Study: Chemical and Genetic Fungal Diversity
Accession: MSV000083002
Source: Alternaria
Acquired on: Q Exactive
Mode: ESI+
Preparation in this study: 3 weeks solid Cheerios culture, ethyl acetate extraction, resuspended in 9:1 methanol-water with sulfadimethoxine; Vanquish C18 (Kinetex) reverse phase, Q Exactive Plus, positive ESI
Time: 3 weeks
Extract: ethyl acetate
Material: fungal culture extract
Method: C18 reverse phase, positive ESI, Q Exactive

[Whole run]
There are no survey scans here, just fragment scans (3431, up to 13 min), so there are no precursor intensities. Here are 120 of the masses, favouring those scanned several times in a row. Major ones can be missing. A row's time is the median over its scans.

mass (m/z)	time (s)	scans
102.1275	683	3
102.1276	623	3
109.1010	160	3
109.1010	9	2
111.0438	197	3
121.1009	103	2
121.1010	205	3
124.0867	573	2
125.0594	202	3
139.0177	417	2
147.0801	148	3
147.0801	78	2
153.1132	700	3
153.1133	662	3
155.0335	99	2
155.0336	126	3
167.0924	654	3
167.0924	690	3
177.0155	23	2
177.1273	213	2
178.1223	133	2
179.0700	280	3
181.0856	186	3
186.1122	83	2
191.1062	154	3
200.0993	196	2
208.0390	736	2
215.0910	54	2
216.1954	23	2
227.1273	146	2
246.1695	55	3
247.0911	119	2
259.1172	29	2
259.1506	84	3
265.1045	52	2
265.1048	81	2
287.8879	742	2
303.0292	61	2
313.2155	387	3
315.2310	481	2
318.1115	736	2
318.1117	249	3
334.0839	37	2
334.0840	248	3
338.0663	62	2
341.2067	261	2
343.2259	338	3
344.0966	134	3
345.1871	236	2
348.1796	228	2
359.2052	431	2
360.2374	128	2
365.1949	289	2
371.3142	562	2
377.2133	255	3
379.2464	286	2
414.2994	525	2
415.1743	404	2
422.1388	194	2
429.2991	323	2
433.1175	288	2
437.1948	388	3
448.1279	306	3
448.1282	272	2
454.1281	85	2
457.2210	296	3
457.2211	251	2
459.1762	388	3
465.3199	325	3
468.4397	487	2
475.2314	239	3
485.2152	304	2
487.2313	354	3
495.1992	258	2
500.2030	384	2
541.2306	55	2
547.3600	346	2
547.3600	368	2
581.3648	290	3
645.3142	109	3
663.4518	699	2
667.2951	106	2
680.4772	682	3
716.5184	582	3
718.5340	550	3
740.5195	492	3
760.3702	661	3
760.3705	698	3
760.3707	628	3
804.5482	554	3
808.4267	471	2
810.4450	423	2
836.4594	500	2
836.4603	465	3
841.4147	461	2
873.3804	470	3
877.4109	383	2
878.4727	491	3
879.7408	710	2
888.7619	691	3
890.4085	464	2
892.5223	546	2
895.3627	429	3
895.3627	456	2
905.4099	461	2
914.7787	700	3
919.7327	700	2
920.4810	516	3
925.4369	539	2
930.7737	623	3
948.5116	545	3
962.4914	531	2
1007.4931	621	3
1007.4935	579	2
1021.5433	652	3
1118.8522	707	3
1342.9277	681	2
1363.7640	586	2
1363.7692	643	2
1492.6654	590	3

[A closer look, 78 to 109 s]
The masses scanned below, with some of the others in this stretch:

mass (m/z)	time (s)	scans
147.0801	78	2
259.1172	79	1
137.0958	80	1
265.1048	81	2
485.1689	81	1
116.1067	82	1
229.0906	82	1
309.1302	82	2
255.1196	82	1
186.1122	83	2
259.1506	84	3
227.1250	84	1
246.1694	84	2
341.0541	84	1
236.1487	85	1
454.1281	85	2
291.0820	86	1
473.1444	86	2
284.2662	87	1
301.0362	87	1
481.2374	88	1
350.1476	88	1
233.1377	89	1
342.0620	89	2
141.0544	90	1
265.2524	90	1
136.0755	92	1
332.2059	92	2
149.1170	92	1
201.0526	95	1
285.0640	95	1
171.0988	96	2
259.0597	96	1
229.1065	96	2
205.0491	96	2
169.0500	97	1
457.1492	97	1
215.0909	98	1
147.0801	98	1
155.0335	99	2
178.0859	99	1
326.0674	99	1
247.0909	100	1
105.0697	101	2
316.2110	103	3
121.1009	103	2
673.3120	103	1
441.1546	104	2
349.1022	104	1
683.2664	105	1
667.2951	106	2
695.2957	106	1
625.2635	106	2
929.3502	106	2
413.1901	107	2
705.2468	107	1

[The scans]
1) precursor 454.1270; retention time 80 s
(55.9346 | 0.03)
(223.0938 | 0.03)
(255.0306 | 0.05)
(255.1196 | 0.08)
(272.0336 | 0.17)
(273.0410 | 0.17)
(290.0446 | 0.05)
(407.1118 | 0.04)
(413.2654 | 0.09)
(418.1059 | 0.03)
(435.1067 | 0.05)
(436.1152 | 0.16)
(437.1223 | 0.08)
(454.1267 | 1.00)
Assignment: Precursor ion composition C20H17FN7O5+; no structure assigned.
Annotated peaks: 407.1118 = C19H14FN7O3+•; 418.1059 = C20H13FN7O3+; 435.1067 = C20H14FN7O4+•; 436.1152 = C20H15FN7O4+; 437.1223 = C20H16FN7O4+•; 454.1267 = C20H17FN7O5+ precursor

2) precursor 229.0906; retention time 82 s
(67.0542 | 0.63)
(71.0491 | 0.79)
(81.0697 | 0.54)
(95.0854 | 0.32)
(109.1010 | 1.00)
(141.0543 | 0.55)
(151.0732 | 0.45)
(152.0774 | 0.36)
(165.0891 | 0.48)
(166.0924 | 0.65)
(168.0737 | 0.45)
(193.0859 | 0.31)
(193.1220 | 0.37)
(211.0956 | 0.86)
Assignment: Small ions: 141.0543 C7H9O3+, 109.1010 C8H13+, 95.0854 C7H11+, 81.0697 C6H9+, 71.0491 C4H7O+, 67.0542 C5H7+.

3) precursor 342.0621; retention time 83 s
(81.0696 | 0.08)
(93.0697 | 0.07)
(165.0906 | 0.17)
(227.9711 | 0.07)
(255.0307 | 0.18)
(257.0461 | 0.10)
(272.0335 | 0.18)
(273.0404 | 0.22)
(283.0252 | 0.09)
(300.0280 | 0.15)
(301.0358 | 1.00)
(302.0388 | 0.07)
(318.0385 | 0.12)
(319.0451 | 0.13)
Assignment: Probably not a sample metabolite as such: iron adduct ion, FeC13H20NO6+. (p = 0.64)

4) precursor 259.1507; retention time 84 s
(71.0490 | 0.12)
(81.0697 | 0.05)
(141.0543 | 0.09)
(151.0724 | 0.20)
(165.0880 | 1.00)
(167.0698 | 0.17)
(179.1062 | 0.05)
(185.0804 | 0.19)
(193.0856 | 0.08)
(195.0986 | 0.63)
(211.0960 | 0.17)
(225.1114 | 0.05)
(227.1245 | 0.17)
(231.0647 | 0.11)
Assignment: Likely formula C9H18N6O3 ([M+H]+, ion C9H19N6O3+). (p = 0.91).
Annotated peaks: 71.0490 = C4H7O+; 165.0880 = C6H9N6+; 195.0986 = C7H11N6O+; 227.1245 = C8H15N6O2+
Candidates for C9H18N6O3 [M+H]+, with the chance of each: COCNc1nc(NCOC)nc(NCOC)n1 45%; COCNc1nc(N)nc(N(COC)COC)n1 24%; not listed 31%

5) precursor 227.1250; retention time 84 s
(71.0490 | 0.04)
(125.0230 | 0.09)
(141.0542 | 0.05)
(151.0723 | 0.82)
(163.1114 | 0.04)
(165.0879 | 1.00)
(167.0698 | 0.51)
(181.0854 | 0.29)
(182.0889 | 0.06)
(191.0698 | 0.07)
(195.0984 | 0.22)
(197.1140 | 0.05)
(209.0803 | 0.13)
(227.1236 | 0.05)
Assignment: Best ion formula, uncertain: C10H20NaO4+. This spectrum alone may not be enough to confirm it. (p = 0.65).
Annotated peaks: 71.0490 = C4H7O+; 151.0723 = C7H12NaO2+; 165.0879 = C8H14NaO2+; 195.0984 = C9H16NaO3+; 197.1140 = C9H18NaO3+; 227.1236 = C10H20NaO4+ precursor

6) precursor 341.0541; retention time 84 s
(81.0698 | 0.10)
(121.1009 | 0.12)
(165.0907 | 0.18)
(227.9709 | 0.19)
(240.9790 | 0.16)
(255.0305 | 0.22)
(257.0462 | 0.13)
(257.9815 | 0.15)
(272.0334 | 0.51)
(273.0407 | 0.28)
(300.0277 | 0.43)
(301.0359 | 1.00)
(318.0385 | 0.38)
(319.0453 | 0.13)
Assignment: Probably not a sample metabolite as such: iron adduct ion, FeC13H19NO6+. (p = 0.79)

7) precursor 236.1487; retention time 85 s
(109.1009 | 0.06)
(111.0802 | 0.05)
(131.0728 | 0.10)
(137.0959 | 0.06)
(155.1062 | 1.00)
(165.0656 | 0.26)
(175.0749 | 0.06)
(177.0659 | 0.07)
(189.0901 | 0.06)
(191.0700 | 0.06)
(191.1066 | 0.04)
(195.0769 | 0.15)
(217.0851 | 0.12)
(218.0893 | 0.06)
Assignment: Likely formula C10H18O5 ([M+NH4]+, ion C10H22NO5+). (p = 0.99).
Annotated peaks: 109.1009 = C8H13+; 111.0802 = C7H11O+; 137.0959 = C9H13O+; 155.1062 = C9H15O2+
Candidates for C10H18O5 [M+NH4]+, with the chance of each: 2-Hydroxydecanedioic acid, O=C(O)CCCCCCCC(O)C(=O)O 15%; not listed 85%

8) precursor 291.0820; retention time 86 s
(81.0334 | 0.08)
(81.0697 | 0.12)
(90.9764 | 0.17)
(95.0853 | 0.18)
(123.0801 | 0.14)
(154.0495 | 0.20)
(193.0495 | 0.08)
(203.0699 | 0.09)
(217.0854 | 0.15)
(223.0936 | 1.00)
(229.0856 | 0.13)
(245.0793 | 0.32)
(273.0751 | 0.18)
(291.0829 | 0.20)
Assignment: Small ions: 154.0495 C7H8NO3+, 123.0801 C8H11O+, 95.0853 C7H11+, 81.0697 C6H9+, 81.0334 C5H5O+.

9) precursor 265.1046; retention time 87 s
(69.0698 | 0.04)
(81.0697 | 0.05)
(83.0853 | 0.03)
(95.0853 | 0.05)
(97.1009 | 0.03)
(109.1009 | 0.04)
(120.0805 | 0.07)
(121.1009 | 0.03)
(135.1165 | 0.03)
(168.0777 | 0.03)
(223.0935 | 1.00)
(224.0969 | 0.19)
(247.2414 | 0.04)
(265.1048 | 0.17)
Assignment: Precursor loses C2H2O to 223.0935. Small ions: 120.0805 C8H10N+.

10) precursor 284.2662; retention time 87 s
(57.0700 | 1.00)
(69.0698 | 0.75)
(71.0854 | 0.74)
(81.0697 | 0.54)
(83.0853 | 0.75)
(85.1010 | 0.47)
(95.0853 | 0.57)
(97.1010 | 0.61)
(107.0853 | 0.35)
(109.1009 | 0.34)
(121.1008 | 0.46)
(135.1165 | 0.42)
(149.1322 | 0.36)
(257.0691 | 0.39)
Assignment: Best ion formula, uncertain: C18H35O2+. The selected precursor is its M+1 isotope peak. (p = 0.53)

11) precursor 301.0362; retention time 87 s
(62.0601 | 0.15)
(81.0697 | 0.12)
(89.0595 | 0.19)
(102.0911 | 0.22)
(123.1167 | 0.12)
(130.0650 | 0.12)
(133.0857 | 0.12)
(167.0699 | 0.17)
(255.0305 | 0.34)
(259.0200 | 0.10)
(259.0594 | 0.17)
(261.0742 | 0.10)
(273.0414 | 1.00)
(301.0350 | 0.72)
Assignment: Precursor loses CO to 273.0414, CH2O2 to 255.0305. Small ions: 130.0650 C9H8N+, 89.0595 C4H9O2+, 81.0697 C6H9+, 62.0601 C2H8NO+.

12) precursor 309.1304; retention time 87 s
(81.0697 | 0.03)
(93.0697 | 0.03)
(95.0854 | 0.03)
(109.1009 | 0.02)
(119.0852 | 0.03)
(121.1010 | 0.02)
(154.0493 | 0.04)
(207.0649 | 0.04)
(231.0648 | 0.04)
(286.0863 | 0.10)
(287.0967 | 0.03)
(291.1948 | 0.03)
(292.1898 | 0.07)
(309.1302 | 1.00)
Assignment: Best ion formula, uncertain: C14H22NaO6+. A better scan would help confirm this.

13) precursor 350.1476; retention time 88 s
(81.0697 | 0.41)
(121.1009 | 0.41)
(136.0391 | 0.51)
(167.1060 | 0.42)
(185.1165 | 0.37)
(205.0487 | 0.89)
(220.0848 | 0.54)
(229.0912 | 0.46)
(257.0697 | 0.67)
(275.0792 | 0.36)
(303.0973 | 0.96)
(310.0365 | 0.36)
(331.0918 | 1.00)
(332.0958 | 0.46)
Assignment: Small ions: 81.0697 C6H9+.

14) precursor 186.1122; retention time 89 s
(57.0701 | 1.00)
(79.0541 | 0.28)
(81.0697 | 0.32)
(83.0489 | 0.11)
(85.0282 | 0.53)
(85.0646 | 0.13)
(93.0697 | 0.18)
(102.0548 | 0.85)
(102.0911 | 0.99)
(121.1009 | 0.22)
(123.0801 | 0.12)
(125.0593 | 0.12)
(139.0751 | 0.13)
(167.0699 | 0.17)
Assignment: Likely formula C9H15NO3 ([M+H]+, ion C9H16NO3+). (p = 0.81).
Annotated peaks: 57.0701 = C4H9+; 79.0541 = C6H7+; 81.0697 = C6H9+; 83.0489 = C5H7O+; 85.0282 = C4H5O2+; 85.0646 = C5H9O+; 93.0697 = C7H9+; 102.0548 = C4H8NO2+; 102.0911 = C5H12NO+; 123.0801 = C8H11O+; 125.0593 = C7H9O2+; 139.0751 = C8H11O2+
Candidates for C9H15NO3 [M+H]+, with the chance of each: CC(=O)CC(=O)NC(=O)CC(C)C (in silico) 7%; 2-methyl-N-(3-oxobutanoyl)butanamide, CCC(C)C(=O)NC(=O)CC(C)=O 6%; N-(3-oxobutanoyl)pentanamide, CCCCC(=O)NC(=O)CC(C)=O 4%; not listed 83%

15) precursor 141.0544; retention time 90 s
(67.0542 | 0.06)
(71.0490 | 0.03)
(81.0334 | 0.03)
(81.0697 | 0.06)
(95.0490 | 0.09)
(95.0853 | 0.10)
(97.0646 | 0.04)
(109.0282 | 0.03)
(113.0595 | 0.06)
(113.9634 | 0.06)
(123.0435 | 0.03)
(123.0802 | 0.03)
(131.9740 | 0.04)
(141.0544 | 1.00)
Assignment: Best ion formula, uncertain: C7H9O3+. Possibly formed in the source. (p = 0.90).
Annotated peaks: 67.0542 = C5H7+; 71.0490 = C4H7O+; 81.0334 = C5H5O+; 95.0490 = C6H7O+; 97.0646 = C6H9O+; 109.0282 = C6H5O2+; 113.0595 = C6H9O2+; 123.0435 = C7H7O2+; 141.0544 = C7H9O3+ precursor

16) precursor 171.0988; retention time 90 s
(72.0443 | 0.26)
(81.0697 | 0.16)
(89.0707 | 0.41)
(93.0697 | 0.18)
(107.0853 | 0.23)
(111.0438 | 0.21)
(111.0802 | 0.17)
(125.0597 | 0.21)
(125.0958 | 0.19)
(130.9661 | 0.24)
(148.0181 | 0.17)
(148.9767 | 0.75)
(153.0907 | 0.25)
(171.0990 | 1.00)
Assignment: Small ions: 125.0597 C7H9O2+, 111.0438 C6H7O2+.

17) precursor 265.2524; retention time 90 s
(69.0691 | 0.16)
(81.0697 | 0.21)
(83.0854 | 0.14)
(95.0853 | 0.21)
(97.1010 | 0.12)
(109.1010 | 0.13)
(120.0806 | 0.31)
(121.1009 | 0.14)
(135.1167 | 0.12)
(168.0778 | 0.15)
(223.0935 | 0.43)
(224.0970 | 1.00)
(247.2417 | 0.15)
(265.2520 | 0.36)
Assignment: Precursor loses H2O to 247.2417. Small ions: 135.1167 C10H15+, 109.1010 C8H13+, 97.1010 C7H13+, 95.0853 C7H11+, 83.0854 C6H11+, 81.0697 C6H9+.

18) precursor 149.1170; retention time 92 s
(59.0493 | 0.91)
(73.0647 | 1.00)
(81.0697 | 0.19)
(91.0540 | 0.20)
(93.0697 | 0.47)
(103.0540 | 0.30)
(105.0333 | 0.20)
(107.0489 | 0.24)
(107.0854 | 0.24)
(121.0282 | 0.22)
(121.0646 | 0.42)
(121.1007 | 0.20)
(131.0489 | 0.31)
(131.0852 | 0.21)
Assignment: Likely formula C7H16O3 ([M+H]+, ion C7H17O3+).

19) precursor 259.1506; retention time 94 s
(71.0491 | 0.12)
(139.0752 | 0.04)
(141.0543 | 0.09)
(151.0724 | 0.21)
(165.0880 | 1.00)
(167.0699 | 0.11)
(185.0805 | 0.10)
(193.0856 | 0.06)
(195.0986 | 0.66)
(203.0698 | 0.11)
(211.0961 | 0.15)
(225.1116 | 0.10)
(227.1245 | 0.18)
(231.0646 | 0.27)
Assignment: Likely formula C9H18N6O3 ([M+H]+, ion C9H19N6O3+). A better scan would help confirm this. (p = 0.76).
Annotated peaks: 71.0491 = C4H7O+; 165.0880 = C6H9N6+; 195.0986 = C7H11N6O+; 227.1245 = C8H15N6O2+
Candidates for C9H18N6O3 [M+H]+, with the chance of each: COCNc1nc(NCOC)nc(NCOC)n1 27%; COCNc1nc(N)nc(N(COC)COC)n1 7%; 4-N,5-N,6-N-tris(methoxymethyl)triazine-4,5,6-triamine, COCNc1nnnc(NCOC)c1NCOC 5%; not listed 61%

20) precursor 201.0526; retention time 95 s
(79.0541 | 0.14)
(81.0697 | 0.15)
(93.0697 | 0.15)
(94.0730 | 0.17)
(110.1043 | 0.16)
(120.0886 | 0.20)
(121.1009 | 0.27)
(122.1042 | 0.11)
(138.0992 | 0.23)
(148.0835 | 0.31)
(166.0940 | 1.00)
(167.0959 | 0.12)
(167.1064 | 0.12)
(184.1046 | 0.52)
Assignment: Small ions: 93.0697 C7H9+, 81.0697 C6H9+, 79.0541 C6H7+.

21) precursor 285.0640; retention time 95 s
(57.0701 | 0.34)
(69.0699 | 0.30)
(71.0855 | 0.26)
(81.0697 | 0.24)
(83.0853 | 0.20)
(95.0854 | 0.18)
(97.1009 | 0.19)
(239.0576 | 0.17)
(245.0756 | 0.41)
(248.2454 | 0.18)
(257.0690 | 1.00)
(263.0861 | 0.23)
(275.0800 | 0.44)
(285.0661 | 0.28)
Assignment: Precursor loses CO to 257.0690, CH2O2 to 239.0576. Small ions: 97.1009 C7H13+, 95.0854 C7H11+, 83.0853 C6H11+, 81.0697 C6H9+, 71.0855 C5H11+, 69.0699 C5H9+, 57.0701 C4H9+.

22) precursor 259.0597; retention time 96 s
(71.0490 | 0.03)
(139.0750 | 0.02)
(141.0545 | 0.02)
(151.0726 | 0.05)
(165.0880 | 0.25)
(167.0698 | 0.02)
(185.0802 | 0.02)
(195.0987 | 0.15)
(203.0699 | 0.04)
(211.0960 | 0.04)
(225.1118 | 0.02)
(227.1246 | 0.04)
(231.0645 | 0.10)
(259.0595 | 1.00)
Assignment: Ion formula C14H11O5+; adduct and structure open. A better scan would help confirm this.

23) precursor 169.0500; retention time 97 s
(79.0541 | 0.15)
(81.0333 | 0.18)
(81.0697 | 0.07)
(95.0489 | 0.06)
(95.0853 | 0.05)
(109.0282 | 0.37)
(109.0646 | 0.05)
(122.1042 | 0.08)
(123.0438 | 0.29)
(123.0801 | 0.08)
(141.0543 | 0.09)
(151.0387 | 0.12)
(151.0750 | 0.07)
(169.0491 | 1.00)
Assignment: Likely formula C8H8O4 ([M+H]+, ion C8H9O4+). (p = 0.80).
Annotated peaks: 79.0541 = C6H7+; 81.0333 = C5H5O+; 81.0697 = C6H9+; 95.0489 = C6H7O+; 109.0282 = C6H5O2+; 123.0438 = C7H7O2+; 141.0543 = C7H9O3+; 151.0387 = C8H7O3+; 169.0491 = C8H9O4+ precursor
Candidates for C8H8O4 [M+H]+, with the chance of each: Norcantharidin, O=C1OC(=O)C2C3CCC(O3)C12 9%; 5,7,9-trioxatricyclo[6.3.0.02,6]undec-10-en-4-one, O=C1CC2C(O1)OC1OC=CC12 4%; not listed 87%

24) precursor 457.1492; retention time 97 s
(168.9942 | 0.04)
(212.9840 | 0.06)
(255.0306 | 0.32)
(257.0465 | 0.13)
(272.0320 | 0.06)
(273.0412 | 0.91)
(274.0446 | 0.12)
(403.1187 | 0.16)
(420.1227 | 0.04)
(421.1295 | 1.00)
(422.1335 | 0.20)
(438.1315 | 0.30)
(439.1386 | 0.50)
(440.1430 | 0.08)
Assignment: Precursor loses H2O to 439.1386, 2 H2O to 421.1295, 3 H2O to 403.1187.

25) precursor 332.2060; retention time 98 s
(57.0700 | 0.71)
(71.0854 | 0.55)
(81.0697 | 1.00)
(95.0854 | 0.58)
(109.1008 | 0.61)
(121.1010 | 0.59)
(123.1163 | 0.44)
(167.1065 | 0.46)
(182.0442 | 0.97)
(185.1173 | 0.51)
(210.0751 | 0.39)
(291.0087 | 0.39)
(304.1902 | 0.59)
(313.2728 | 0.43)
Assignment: Best ion formula, uncertain: C16H30NO6+. (p = 0.82).
Annotated peaks: 57.0700 = C4H9+; 71.0854 = C5H11+; 81.0697 = C6H9+; 95.0854 = C7H11+; 109.1008 = C8H13+; 123.1163 = C9H15+; 167.1065 = C10H15O2+; 182.0442 = C8H8NO4+; 185.1173 = C10H17O3+

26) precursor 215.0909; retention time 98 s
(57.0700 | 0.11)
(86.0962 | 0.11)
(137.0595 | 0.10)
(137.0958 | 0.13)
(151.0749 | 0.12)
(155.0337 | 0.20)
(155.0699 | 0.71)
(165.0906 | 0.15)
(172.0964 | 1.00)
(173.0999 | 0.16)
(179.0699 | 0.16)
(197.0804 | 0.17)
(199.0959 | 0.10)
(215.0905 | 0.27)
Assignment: Precursor loses H2O to 197.0804, 2 H2O to 179.0699, C2H4O2 to 155.0699, CH2O2 + H2O to 151.0749. Small ions: 155.0699 C8H11O3+, 155.0337 C7H7O4+, 137.0958 C9H13O+, 137.0595 C8H9O2+, 57.0700 C4H9+.

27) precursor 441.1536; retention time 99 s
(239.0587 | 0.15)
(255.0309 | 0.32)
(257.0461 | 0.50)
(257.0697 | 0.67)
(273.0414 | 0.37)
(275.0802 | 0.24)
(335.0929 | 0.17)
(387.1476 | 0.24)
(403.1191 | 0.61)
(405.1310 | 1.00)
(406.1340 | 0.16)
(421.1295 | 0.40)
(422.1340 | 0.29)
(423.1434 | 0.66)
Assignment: Precursor loses H2O to 423.1434.

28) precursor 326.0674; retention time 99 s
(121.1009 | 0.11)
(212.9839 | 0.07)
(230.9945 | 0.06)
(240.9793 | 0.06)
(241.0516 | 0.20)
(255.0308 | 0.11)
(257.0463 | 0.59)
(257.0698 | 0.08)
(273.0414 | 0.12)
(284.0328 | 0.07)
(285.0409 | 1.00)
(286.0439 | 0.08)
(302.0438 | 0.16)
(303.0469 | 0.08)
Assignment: Probably not a sample metabolite as such: iron adduct ion, FeC13H20NO5+. (p = 0.72)

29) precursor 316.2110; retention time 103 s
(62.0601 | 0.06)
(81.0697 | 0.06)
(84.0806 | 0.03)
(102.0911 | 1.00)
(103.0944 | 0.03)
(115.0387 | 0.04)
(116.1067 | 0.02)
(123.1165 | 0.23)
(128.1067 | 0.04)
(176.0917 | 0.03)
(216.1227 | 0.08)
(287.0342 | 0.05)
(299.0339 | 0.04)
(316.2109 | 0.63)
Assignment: Likely formula C16H29NO5 ([M+H]+, ion C16H30NO5+). (p = 0.89).
Annotated peaks: 62.0601 = C2H8NO+; 81.0697 = C6H9+; 102.0911 = C5H12NO+; 115.0387 = C5H7O3+; 123.1165 = C9H15+; 216.1227 = C10H18NO4+; 316.2109 = C16H30NO5+ precursor
Candidates for C16H29NO5 [M+H]+, with the chance of each: COC(=O)CCC(=O)OCCN1C(C)(C)CC(O)CC1(C)C 11%; CC1(C)CC(OC(=O)CCCC(=O)O)CC(C)(C)N1CCO (in silico) 3%; COC(=O)CCC(=O)OC1CC(C)(C)N(CCO)C(C)(C)C1 (in silico) 3%; not listed 83%

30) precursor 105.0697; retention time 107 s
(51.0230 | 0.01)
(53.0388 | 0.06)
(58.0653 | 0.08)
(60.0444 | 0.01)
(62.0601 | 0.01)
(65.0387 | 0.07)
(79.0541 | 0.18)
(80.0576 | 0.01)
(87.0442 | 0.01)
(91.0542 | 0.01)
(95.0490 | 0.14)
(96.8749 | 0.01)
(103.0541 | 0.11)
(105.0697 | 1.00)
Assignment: Ion formula C8H9+; adduct and structure open.

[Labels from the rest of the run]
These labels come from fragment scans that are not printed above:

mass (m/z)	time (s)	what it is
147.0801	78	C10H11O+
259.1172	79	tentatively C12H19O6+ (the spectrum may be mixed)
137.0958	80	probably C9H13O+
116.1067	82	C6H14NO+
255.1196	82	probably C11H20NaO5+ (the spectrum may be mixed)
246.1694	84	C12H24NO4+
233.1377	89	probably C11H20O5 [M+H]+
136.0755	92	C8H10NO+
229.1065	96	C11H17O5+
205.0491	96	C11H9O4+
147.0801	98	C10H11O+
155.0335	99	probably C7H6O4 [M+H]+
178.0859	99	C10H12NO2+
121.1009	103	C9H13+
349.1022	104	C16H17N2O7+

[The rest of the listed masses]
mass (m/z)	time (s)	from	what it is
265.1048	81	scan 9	unlabelled
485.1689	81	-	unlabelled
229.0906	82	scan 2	unlabelled
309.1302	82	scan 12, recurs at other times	tentatively C14H22NaO6+ (perhaps background, or a peak's tail)
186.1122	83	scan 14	probably C9H15NO3 [M+H]+
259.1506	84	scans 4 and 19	probably C9H18N6O3 [M+H]+
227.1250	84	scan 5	tentatively C10H20NaO4+
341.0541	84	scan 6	probably an iron adduct ion
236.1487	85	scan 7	probably C10H18O5 [M+NH4]+
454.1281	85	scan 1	C20H17FN7O5+
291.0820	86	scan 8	unlabelled
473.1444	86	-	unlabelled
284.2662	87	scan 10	perhaps an isotope peak of C18H35O2+
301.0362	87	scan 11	unlabelled
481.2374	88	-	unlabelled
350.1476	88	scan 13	unlabelled
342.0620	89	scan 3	probably an iron adduct ion
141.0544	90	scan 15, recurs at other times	tentatively C7H9O3+ (perhaps background, or a peak's tail)
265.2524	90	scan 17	unlabelled
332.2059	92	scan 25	tentatively C16H30NO6+
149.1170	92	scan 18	probably C7H16O3 [M+H]+
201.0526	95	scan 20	unlabelled
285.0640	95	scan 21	unlabelled
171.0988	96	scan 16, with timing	probably [M+Na]+ of the molecule that gives 149.1170 (C7H16O3)
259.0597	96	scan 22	probably C14H11O5+
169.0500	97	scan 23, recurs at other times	probably C8H8O4 [M+H]+ (perhaps background, or a peak's tail)
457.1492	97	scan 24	unlabelled
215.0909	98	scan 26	unlabelled
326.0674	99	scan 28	probably an iron adduct ion
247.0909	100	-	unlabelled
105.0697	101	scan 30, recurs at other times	probably C8H9+ (perhaps background, or a peak's tail)
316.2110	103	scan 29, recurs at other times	probably C16H29NO5 [M+H]+ (perhaps background, or a peak's tail)
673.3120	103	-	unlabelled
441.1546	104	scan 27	unlabelled
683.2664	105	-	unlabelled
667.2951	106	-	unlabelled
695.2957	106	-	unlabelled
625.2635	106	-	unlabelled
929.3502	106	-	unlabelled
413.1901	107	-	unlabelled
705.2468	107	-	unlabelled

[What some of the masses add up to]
- At 92 s, 2 masses probably come from one molecule, C7H16O3: 149.1170 [M+H]+ and 171.0988 [M+Na]+.